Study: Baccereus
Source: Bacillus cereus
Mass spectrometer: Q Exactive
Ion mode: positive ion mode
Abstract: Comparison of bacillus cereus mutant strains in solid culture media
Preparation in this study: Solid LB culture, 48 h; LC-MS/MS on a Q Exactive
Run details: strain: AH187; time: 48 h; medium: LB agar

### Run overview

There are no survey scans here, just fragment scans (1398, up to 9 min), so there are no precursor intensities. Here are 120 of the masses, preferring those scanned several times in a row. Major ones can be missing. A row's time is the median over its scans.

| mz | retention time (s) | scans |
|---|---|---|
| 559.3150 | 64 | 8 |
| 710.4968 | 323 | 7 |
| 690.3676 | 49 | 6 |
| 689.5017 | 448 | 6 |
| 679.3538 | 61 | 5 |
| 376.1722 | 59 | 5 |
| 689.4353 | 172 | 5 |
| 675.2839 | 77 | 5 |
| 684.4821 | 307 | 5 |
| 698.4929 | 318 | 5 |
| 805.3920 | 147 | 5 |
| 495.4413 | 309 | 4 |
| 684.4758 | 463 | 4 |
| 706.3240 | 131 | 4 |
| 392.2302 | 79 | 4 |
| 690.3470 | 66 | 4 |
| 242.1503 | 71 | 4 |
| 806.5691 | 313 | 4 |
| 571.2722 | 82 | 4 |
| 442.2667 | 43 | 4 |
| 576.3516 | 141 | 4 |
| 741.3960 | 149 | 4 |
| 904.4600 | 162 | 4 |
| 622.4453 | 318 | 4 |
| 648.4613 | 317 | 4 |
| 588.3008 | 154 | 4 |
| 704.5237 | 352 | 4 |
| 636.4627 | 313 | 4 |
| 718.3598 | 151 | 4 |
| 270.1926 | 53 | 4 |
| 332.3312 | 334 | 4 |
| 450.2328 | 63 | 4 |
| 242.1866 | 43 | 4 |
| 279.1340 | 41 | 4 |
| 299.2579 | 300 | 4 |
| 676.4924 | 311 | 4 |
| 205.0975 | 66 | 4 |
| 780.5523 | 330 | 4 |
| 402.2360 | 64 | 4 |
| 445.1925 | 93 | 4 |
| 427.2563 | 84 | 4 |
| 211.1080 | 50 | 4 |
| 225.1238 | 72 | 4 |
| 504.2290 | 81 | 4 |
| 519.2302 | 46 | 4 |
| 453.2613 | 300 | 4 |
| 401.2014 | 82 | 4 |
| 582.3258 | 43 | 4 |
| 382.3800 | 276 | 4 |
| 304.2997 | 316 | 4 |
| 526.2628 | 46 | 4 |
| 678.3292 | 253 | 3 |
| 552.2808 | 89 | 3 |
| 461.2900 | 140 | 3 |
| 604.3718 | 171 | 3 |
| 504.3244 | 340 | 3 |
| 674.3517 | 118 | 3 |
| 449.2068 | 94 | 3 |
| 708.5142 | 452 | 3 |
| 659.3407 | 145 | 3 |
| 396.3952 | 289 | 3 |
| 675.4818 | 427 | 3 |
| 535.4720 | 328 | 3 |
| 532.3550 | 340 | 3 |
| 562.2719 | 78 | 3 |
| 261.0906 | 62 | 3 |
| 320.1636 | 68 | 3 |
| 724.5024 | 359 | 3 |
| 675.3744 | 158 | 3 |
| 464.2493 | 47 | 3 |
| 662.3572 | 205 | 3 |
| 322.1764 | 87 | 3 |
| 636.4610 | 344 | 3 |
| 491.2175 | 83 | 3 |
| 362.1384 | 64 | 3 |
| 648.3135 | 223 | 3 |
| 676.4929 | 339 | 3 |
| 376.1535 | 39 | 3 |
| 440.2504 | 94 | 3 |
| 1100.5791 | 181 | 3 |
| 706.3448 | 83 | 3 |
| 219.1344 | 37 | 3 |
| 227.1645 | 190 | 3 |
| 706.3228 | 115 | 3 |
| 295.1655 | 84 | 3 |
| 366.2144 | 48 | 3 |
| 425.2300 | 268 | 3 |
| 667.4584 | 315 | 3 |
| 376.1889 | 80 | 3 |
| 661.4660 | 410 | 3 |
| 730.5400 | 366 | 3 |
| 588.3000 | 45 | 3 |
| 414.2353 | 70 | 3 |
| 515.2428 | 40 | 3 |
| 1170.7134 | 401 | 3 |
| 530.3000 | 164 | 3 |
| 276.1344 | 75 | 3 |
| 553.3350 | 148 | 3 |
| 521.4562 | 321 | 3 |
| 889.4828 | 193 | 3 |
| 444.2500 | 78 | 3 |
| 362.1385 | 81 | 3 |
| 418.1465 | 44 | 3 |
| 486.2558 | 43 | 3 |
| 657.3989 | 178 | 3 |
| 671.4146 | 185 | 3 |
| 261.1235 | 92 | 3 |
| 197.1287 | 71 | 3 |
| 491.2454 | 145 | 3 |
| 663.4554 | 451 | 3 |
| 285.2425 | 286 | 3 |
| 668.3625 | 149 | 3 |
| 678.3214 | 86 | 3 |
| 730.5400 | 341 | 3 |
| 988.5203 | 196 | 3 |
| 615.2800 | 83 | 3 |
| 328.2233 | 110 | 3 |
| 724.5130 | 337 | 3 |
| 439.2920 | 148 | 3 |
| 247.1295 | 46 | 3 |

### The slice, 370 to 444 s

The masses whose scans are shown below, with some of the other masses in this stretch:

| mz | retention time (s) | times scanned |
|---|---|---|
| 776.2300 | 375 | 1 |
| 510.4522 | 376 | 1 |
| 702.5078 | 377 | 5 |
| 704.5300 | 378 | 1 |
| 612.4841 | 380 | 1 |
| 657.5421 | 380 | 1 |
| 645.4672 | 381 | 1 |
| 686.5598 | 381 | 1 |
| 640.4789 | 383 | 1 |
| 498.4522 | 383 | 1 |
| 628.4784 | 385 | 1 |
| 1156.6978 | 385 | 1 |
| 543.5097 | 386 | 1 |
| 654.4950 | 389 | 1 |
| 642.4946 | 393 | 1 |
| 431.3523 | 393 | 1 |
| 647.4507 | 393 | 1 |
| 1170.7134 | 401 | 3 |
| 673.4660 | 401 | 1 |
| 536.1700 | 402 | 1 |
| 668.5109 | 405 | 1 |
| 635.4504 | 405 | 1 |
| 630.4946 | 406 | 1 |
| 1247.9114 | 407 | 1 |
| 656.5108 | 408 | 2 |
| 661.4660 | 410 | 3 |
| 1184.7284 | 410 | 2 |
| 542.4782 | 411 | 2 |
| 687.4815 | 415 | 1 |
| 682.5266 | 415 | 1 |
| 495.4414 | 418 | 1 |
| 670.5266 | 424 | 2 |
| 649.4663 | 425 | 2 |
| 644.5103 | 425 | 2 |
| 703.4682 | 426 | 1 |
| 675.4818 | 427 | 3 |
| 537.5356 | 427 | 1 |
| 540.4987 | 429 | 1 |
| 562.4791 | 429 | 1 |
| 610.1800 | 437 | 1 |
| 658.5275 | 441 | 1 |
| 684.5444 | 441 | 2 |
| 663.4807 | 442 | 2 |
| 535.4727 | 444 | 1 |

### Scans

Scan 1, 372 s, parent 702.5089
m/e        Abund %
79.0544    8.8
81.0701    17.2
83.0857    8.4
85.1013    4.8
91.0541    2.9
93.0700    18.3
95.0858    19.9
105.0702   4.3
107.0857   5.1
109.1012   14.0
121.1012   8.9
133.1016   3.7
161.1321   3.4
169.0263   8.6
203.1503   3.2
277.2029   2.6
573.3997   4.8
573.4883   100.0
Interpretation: Ion formula C38H73NO8P+; adduct and structure open. Class: Glycerophospholipids.
Peak formulas, by exact mass: 573.4883 C37H65O4+; 169.0263 C4H10O5P+; 121.1012 C9H13+; 109.1012 C8H13+; 107.0857 C8H11+; 105.0702 C8H9+; 95.0858 C7H11+; 93.0700 C7H9+; 85.1013 C6H13+; 83.0857 C6H11+; 81.0701 C6H9+; 79.0544 C6H7+

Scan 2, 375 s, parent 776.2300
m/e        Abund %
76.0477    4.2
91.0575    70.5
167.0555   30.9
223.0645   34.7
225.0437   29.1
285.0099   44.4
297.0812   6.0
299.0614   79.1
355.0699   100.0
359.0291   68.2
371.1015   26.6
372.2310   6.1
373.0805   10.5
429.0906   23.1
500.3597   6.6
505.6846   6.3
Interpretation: Reads as siloxane background ion.

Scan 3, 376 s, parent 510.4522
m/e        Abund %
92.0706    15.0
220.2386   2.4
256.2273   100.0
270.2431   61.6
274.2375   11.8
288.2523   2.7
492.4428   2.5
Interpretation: Tentative composition C31H60NO4+.
Peak formulas, by exact mass: 274.2375 C15H32NO3+; 270.2431 C16H32NO2+; 256.2273 C15H30NO2+; 92.0706 C3H10NO2+

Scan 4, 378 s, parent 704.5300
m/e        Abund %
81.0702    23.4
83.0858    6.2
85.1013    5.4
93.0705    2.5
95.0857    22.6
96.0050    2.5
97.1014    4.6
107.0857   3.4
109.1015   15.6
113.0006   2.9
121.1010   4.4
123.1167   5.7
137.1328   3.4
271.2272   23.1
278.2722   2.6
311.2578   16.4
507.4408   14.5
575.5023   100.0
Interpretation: [M+NH4]+ of MGDG 13:0_16:1, C38H70O10 (rule-based lipid annotation).
Peak formulas, by exact mass: 575.5023 C37H67O4+; 507.4408 C32H59O4+; 311.2578 C19H35O3+; 271.2272 C16H31O3+; 123.1167 C9H15+; 121.1010 C9H13+; 109.1015 C8H13+; 97.1014 C7H13+; 95.0857 C7H11+; 85.1013 C6H13+; 83.0858 C6H11+; 81.0702 C6H9+

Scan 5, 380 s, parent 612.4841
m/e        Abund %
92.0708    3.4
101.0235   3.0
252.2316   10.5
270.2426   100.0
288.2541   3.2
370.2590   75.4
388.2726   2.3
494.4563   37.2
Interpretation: Likely formula C35H65NO7 ([M+H]+, ion C35H66NO7+).
Peak formulas, by exact mass: 494.4563 C31H60NO3+; 370.2590 C20H36NO5+; 270.2426 C16H32NO2+; 252.2316 C16H30NO+

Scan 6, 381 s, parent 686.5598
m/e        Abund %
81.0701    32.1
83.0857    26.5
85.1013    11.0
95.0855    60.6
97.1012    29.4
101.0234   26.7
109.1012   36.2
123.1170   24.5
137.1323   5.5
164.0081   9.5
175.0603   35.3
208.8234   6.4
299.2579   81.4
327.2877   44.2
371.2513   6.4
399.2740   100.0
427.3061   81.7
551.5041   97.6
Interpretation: Likely formula C39H72O8 ([M+NH4]+, ion C39H76NO8+). Class: Glycerolipids.
Peak formulas, by exact mass: 551.5041 C35H67O4+; 427.3061 C24H43O6+; 399.2740 C22H39O6+; 299.2579 C18H35O3+; 175.0603 C7H11O5+; 137.1323 C10H17+; 123.1170 C9H15+; 109.1012 C8H13+; 101.0234 C4H5O3+; 97.1012 C7H13+; 95.0855 C7H11+; 85.1013 C6H13+; 83.0857 C6H11+; 81.0701 C6H9+

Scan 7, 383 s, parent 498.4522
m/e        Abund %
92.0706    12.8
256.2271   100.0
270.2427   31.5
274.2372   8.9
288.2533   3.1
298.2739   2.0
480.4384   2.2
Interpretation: Ion formula C30H60NO4+; adduct and structure open.
Peak formulas, by exact mass: 274.2372 C15H32NO3+; 270.2427 C16H32NO2+; 256.2271 C15H30NO2+; 92.0706 C3H10NO2+

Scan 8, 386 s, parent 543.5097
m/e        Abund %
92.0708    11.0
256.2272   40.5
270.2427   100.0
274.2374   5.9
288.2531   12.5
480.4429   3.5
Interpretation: Tentative composition C32H67N2O4+.
Peak formulas, by exact mass: 288.2531 C16H34NO3+; 274.2374 C15H32NO3+; 270.2427 C16H32NO2+; 256.2272 C15H30NO2+; 92.0708 C3H10NO2+

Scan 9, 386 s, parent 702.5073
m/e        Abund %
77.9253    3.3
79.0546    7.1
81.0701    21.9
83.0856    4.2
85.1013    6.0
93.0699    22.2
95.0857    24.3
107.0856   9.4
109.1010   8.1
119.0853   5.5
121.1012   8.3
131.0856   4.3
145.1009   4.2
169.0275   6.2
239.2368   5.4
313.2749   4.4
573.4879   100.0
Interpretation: [M+NH4]+ of C38H69O8P; a weak lead is CCC=CCC=CCC=CCCCCCCCC(=O)OC(COC(=O)CCCCCCCCCCCCCCC)COP(=O)(O)OC or something close to it. Class: Glycerophospholipids.
Peak formulas, by exact mass: 573.4879 C37H65O4+; 313.2749 C19H37O3+; 239.2368 C16H31O+; 145.1009 C11H13+; 131.0856 C10H11+; 121.1012 C9H13+; 119.0853 C9H11+; 109.1010 C8H13+; 107.0856 C8H11+; 95.0857 C7H11+; 93.0699 C7H9+; 85.1013 C6H13+; 83.0856 C6H11+; 81.0701 C6H9+; 79.0546 C6H7+

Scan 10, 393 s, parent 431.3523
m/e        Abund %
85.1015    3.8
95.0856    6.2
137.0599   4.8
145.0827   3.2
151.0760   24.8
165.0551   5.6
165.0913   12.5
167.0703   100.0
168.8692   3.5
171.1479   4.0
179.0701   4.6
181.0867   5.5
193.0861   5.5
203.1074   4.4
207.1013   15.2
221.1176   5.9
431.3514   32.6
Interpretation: Tentative composition C28H47O3+.
Peak formulas, by exact mass: 431.3514 C28H47O3+ precursor; 221.1176 C13H17O3+; 207.1013 C12H15O3+; 203.1074 C13H15O2+; 193.0861 C11H13O3+; 181.0867 C10H13O3+; 179.0701 C10H11O3+; 167.0703 C9H11O3+; 165.0913 C10H13O2+; 165.0551 C9H9O3+; 151.0760 C9H11O2+; 137.0599 C8H9O2+; 95.0856 C7H11+

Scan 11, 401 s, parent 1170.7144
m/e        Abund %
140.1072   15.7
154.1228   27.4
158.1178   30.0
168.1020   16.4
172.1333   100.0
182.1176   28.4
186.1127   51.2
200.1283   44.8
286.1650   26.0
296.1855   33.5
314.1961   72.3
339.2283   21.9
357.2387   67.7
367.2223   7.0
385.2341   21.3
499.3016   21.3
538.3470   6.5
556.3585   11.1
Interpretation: Likely formula C57H96N6O18 ([M+NH4]+, ion C57H100N7O18+).
Peak formulas, by exact mass: 367.2223 C19H31N2O5+; 296.1855 C16H26NO4+; 200.1283 C10H18NO3+; 186.1127 C9H16NO3+; 182.1176 C10H16NO2+; 172.1333 C9H18NO2+; 168.1020 C9H14NO2+; 158.1178 C8H16NO2+; 154.1228 C9H16NO+; 140.1072 C8H14NO+

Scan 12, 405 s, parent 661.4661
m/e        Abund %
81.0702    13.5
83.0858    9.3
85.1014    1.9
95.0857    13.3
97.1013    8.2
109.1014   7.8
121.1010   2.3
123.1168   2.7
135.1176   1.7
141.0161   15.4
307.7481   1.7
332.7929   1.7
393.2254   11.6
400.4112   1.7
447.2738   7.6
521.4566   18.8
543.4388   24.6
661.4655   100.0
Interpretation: Tentative composition C37H66NaO8+.
Peak formulas, by exact mass: 661.4655 C37H66NaO8+ precursor; 447.2738 C24H40NaO6+; 141.0161 C4H6NaO4+; 135.1176 C10H15+; 123.1168 C9H15+; 121.1010 C9H13+; 109.1014 C8H13+; 97.1013 C7H13+; 95.0857 C7H11+; 85.1014 C6H13+; 83.0858 C6H11+; 81.0702 C6H9+

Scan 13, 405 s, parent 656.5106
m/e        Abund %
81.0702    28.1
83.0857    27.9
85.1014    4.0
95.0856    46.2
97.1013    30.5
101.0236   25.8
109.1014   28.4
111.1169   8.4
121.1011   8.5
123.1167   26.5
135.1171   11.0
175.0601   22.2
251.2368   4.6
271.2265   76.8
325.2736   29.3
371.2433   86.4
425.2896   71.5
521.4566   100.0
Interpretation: Tentative composition C37H70NO8+.
Peak formulas, by exact mass: 521.4566 C33H61O4+; 425.2896 C24H41O6+; 371.2433 C20H35O6+; 325.2736 C20H37O3+; 271.2265 C16H31O3+; 251.2368 C17H31O+; 175.0601 C7H11O5+; 135.1171 C10H15+; 123.1167 C9H15+; 121.1011 C9H13+; 111.1169 C8H15+; 109.1014 C8H13+; 101.0236 C4H5O3+; 97.1013 C7H13+; 95.0856 C7H11+; 85.1014 C6H13+; 83.0857 C6H11+; 81.0702 C6H9+

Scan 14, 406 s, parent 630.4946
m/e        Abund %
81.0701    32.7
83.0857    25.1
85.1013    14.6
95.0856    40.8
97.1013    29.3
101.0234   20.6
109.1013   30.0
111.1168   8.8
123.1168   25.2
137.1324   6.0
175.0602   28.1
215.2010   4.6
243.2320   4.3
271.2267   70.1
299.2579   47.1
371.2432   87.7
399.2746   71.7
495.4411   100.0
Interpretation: Likely formula C35H64O8 ([M+NH4]+, ion C35H68NO8+).
Peak formulas, by exact mass: 495.4411 C31H59O4+; 399.2746 C22H39O6+; 371.2432 C20H35O6+; 299.2579 C18H35O3+; 271.2267 C16H31O3+; 243.2320 C15H31O2+; 215.2010 C13H27O2+; 175.0602 C7H11O5+; 137.1324 C10H17+; 123.1168 C9H15+; 111.1168 C8H15+; 109.1013 C8H13+; 101.0234 C4H5O3+; 97.1013 C7H13+; 95.0856 C7H11+; 85.1013 C6H13+; 83.0857 C6H11+; 81.0701 C6H9+

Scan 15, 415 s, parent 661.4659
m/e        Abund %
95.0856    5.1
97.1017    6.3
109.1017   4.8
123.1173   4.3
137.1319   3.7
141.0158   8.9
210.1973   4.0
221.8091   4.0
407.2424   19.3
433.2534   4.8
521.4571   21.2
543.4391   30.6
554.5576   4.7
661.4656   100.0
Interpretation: Tentative composition C37H66NaO8+.
Peak formulas, by exact mass: 661.4656 C37H66NaO8+ precursor; 141.0158 C4H6NaO4+; 137.1319 C10H17+; 123.1173 C9H15+; 109.1017 C8H13+; 97.1017 C7H13+; 95.0856 C7H11+

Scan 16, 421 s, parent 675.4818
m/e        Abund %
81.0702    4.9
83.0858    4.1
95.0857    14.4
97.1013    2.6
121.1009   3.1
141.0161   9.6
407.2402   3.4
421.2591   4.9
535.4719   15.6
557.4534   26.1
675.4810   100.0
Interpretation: Tentative composition C38H68NaO8+.
Peak formulas, by exact mass: 675.4810 C38H68NaO8+ precursor; 557.4534 C34H62NaO4+; 421.2591 C24H37O6+; 407.2402 C21H36NaO6+; 141.0161 C4H6NaO4+; 121.1009 C9H13+; 97.1013 C7H13+; 95.0857 C7H11+; 83.0858 C6H11+; 81.0702 C6H9+

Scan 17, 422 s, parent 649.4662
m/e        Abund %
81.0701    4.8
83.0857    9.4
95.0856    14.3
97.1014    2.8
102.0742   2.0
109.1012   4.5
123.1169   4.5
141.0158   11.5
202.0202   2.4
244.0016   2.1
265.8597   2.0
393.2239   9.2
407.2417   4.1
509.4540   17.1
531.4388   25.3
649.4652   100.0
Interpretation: Tentative composition C36H66NaO8+.
Peak formulas, by exact mass: 649.4652 C36H66NaO8+ precursor; 407.2417 C21H36NaO6+; 393.2239 C20H34NaO6+; 141.0158 C4H6NaO4+; 123.1169 C9H15+; 109.1012 C8H13+; 97.1014 C7H13+; 95.0856 C7H11+; 83.0857 C6H11+; 81.0701 C6H9+

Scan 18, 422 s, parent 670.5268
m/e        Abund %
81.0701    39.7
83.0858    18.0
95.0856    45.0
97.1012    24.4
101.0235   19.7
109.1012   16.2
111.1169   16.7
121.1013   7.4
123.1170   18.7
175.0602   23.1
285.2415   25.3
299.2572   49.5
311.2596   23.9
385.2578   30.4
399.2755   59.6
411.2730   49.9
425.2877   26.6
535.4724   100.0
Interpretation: Likely formula C38H68O8 ([M+NH4]+, ion C38H72NO8+). Class: Glycerolipids.
Peak formulas, by exact mass: 535.4724 C34H63O4+; 411.2730 C23H39O6+; 399.2755 C22H39O6+; 385.2578 C21H37O6+; 311.2596 C19H35O3+; 299.2572 C18H35O3+; 285.2415 C17H33O3+; 175.0602 C7H11O5+; 123.1170 C9H15+; 121.1013 C9H13+; 111.1169 C8H15+; 109.1012 C8H13+; 101.0235 C4H5O3+; 97.1012 C7H13+; 95.0856 C7H11+; 83.0858 C6H11+; 81.0701 C6H9+

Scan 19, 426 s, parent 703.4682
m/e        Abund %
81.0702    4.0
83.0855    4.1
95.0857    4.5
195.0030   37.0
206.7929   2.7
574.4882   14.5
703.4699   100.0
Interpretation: By mass alone: 95.0857 C7H11+, 83.0855 C6H11+, 81.0702 C6H9+. Formula: undetermined. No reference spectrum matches.

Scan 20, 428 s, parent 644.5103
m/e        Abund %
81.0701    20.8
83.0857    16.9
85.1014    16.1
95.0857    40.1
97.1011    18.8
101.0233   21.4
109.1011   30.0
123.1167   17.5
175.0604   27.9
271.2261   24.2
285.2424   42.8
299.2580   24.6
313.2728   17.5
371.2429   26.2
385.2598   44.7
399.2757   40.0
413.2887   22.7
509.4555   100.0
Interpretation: Likely formula C36H66O8 ([M+NH4]+, ion C36H70NO8+). Class: Glycerolipids.
Peak formulas, by exact mass: 509.4555 C32H61O4+; 413.2887 C23H41O6+; 399.2757 C22H39O6+; 385.2598 C21H37O6+; 371.2429 C20H35O6+; 313.2728 C19H37O3+; 299.2580 C18H35O3+; 285.2424 C17H33O3+; 271.2261 C16H31O3+; 175.0604 C7H11O5+; 123.1167 C9H15+; 109.1011 C8H13+; 101.0233 C4H5O3+; 97.1011 C7H13+; 95.0857 C7H11+; 85.1014 C6H13+; 83.0857 C6H11+; 81.0701 C6H9+

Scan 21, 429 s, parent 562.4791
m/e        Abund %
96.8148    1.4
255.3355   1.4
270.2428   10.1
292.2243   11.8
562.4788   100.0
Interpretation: Likely formula C33H65NO4 ([M+Na]+, ion C33H65NNaO4+). Another ion of the same compound would help confirm this.
Peak formulas, by exact mass: 562.4788 C33H65NNaO4+ precursor; 292.2243 C16H31NNaO2+; 270.2428 C16H32NO2+

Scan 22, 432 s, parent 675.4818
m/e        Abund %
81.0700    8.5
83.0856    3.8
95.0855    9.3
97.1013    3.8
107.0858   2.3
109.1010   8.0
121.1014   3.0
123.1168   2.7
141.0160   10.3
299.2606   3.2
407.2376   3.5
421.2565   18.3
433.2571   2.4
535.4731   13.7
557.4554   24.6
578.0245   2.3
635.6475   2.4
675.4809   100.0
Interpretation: Elutes with scan 18, and together they fit one molecule, C38H68O8, as [M+NH4]+ there and [M+Na]+ here. The ion is then C38H68NaO8+.
Peak formulas, by exact mass: 675.4809 C38H68NaO8+ precursor; 433.2571 C23H38NaO6+; 141.0160 C4H6NaO4+; 123.1168 C9H15+; 121.1014 C9H13+; 109.1010 C8H13+; 107.0858 C8H11+; 97.1013 C7H13+; 95.0855 C7H11+; 83.0856 C6H11+; 81.0700 C6H9+

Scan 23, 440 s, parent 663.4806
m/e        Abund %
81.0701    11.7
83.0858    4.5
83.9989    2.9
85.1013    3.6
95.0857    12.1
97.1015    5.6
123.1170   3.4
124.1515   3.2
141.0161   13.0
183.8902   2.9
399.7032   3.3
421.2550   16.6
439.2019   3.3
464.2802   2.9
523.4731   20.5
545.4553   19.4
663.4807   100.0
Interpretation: Tentative composition C37H68NaO8+.
Peak formulas, by exact mass: 663.4807 C37H68NaO8+ precursor; 421.2550 C22H38NaO6+; 141.0161 C4H6NaO4+; 123.1170 C9H15+; 97.1015 C7H13+; 95.0857 C7H11+; 85.1013 C6H13+; 83.0858 C6H11+; 81.0701 C6H9+

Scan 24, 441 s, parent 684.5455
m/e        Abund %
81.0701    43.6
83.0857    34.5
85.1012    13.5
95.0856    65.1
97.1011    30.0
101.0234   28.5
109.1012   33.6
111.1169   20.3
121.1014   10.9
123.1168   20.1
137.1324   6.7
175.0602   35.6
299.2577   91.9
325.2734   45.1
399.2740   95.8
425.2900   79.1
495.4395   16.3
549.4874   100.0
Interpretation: Tentative composition C39H74NO8+.
Peak formulas, by exact mass: 549.4874 C35H65O4+; 495.4395 C31H59O4+; 425.2900 C24H41O6+; 399.2740 C22H39O6+; 325.2734 C20H37O3+; 299.2577 C18H35O3+; 175.0602 C7H11O5+; 137.1324 C10H17+; 123.1168 C9H15+; 121.1014 C9H13+; 111.1169 C8H15+; 109.1012 C8H13+; 101.0234 C4H5O3+; 97.1011 C7H13+; 95.0856 C7H11+; 85.1012 C6H13+; 83.0857 C6H11+; 81.0701 C6H9+

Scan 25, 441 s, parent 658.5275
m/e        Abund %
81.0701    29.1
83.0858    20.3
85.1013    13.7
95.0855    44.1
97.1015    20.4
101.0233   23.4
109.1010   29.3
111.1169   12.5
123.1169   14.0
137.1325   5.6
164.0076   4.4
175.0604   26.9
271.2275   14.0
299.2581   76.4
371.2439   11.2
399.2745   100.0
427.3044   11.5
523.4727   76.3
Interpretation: Likely formula C37H68O8 ([M+NH4]+, ion C37H72NO8+). Class: Glycerolipids.
Peak formulas, by exact mass: 523.4727 C33H63O4+; 427.3044 C24H43O6+; 399.2745 C22H39O6+; 371.2439 C20H35O6+; 299.2581 C18H35O3+; 271.2275 C16H31O3+; 175.0604 C7H11O5+; 137.1325 C10H17+; 123.1169 C9H15+; 111.1169 C8H15+; 109.1010 C8H13+; 101.0233 C4H5O3+; 97.1015 C7H13+; 95.0855 C7H11+; 85.1013 C6H13+; 83.0858 C6H11+; 81.0701 C6H9+

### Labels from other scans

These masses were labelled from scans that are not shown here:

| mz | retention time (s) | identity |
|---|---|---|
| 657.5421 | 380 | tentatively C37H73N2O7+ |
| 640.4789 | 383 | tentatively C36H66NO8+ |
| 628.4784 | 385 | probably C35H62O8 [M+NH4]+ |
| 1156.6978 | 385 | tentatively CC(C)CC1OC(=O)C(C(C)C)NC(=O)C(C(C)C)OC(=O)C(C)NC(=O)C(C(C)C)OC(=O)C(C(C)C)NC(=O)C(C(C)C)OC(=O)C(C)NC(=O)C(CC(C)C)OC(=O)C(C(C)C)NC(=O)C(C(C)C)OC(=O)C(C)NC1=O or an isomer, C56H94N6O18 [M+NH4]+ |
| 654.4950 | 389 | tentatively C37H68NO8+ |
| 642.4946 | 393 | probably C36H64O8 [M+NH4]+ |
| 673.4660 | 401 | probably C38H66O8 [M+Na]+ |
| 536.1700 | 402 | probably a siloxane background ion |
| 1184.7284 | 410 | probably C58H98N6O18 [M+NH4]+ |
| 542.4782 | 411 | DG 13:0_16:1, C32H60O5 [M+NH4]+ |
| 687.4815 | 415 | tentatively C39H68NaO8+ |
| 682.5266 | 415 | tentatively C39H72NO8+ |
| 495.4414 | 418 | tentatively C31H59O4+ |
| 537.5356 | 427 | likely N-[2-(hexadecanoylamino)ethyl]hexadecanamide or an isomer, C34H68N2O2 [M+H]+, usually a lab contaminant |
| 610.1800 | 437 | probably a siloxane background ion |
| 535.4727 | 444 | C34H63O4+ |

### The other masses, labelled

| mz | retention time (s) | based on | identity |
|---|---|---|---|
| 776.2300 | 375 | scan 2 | probably a siloxane background ion |
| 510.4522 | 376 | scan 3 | tentatively C31H60NO4+ |
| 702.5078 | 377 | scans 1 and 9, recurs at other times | tentatively CCC=CCC=CCC=CCCCCCCCC(=O)OC(COC(=O)CCCCCCCCCCCCCCC)COP(=O)(O)OC or an isomer, C38H69O8P [M+NH4]+ (perhaps background, or a peak's tail) |
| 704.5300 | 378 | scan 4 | MGDG 13:0_16:1, C38H70O10 [M+NH4]+ |
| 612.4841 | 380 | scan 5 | probably C35H65NO7 [M+H]+ |
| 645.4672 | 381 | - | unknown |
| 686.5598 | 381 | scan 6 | probably C39H72O8 [M+NH4]+ |
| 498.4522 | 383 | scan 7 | C30H60NO4+ |
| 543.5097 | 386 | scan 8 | tentatively C32H67N2O4+ |
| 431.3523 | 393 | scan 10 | tentatively C28H47O3+ |
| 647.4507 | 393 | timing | probably [M+Na]+ of the molecule that gives 642.4946 (C36H64O8) |
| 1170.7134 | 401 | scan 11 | probably C57H96N6O18 [M+NH4]+ |
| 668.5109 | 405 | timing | probably [M+NH4]+ of the molecule that gives 673.4660 (C38H66O8) |
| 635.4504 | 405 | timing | probably [M+Na]+ of the molecule that gives 630.4946 (C35H64O8) |
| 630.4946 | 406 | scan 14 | probably C35H64O8 [M+NH4]+ |
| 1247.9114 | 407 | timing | probably [2M+Na]+ of the molecule that gives 630.4946 (C35H64O8) |
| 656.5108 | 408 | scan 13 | tentatively C37H70NO8+ |
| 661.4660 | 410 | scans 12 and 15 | tentatively C37H66NaO8+ |
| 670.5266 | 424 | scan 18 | probably C38H68O8 [M+NH4]+ |
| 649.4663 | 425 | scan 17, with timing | probably [M+Na]+ of the molecule that gives 644.5103 (C36H66O8) |
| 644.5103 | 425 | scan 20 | probably C36H66O8 [M+NH4]+ |
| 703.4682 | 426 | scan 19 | unknown |
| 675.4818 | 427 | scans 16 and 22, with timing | probably [M+Na]+ of the molecule that gives 670.5266 (C38H68O8) |
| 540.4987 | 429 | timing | probably [M+H]+ of the molecule that gives 562.4791 (C33H65NO4) |
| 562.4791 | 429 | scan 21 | probably C33H65NO4 [M+Na]+ |
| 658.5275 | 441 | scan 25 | probably C37H68O8 [M+NH4]+ |
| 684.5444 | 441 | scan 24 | tentatively C39H74NO8+ |
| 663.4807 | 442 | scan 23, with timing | probably [M+Na]+ of the molecule that gives 658.5275 (C37H68O8) |

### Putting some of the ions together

- At 393 s, 2 masses probably come from one molecule, C36H64O8: 642.4946 [M+NH4]+ and 647.4507 [M+Na]+.
- At 401 s, 2 masses probably come from one molecule, C38H66O8: 673.4660 [M+Na]+ and 668.5109 [M+NH4]+.
- At 406 s, 3 masses probably come from one molecule, C35H64O8: 630.4946 [M+NH4]+, 635.4504 [M+Na]+ and 1247.9114 [2M+Na]+.
- At 424 s, 2 masses probably come from one molecule, C38H68O8: 670.5266 [M+NH4]+ and 675.4818 [M+Na]+.
- At 425 s, 2 masses probably come from one molecule, C36H66O8: 644.5103 [M+NH4]+ and 649.4663 [M+Na]+.
- At 429 s, 2 masses probably come from one molecule, C33H65NO4: 562.4791 [M+Na]+ and 540.4987 [M+H]+.
- At 441 s, 2 masses probably come from one molecule, C37H68O8: 658.5275 [M+NH4]+ and 663.4807 [M+Na]+.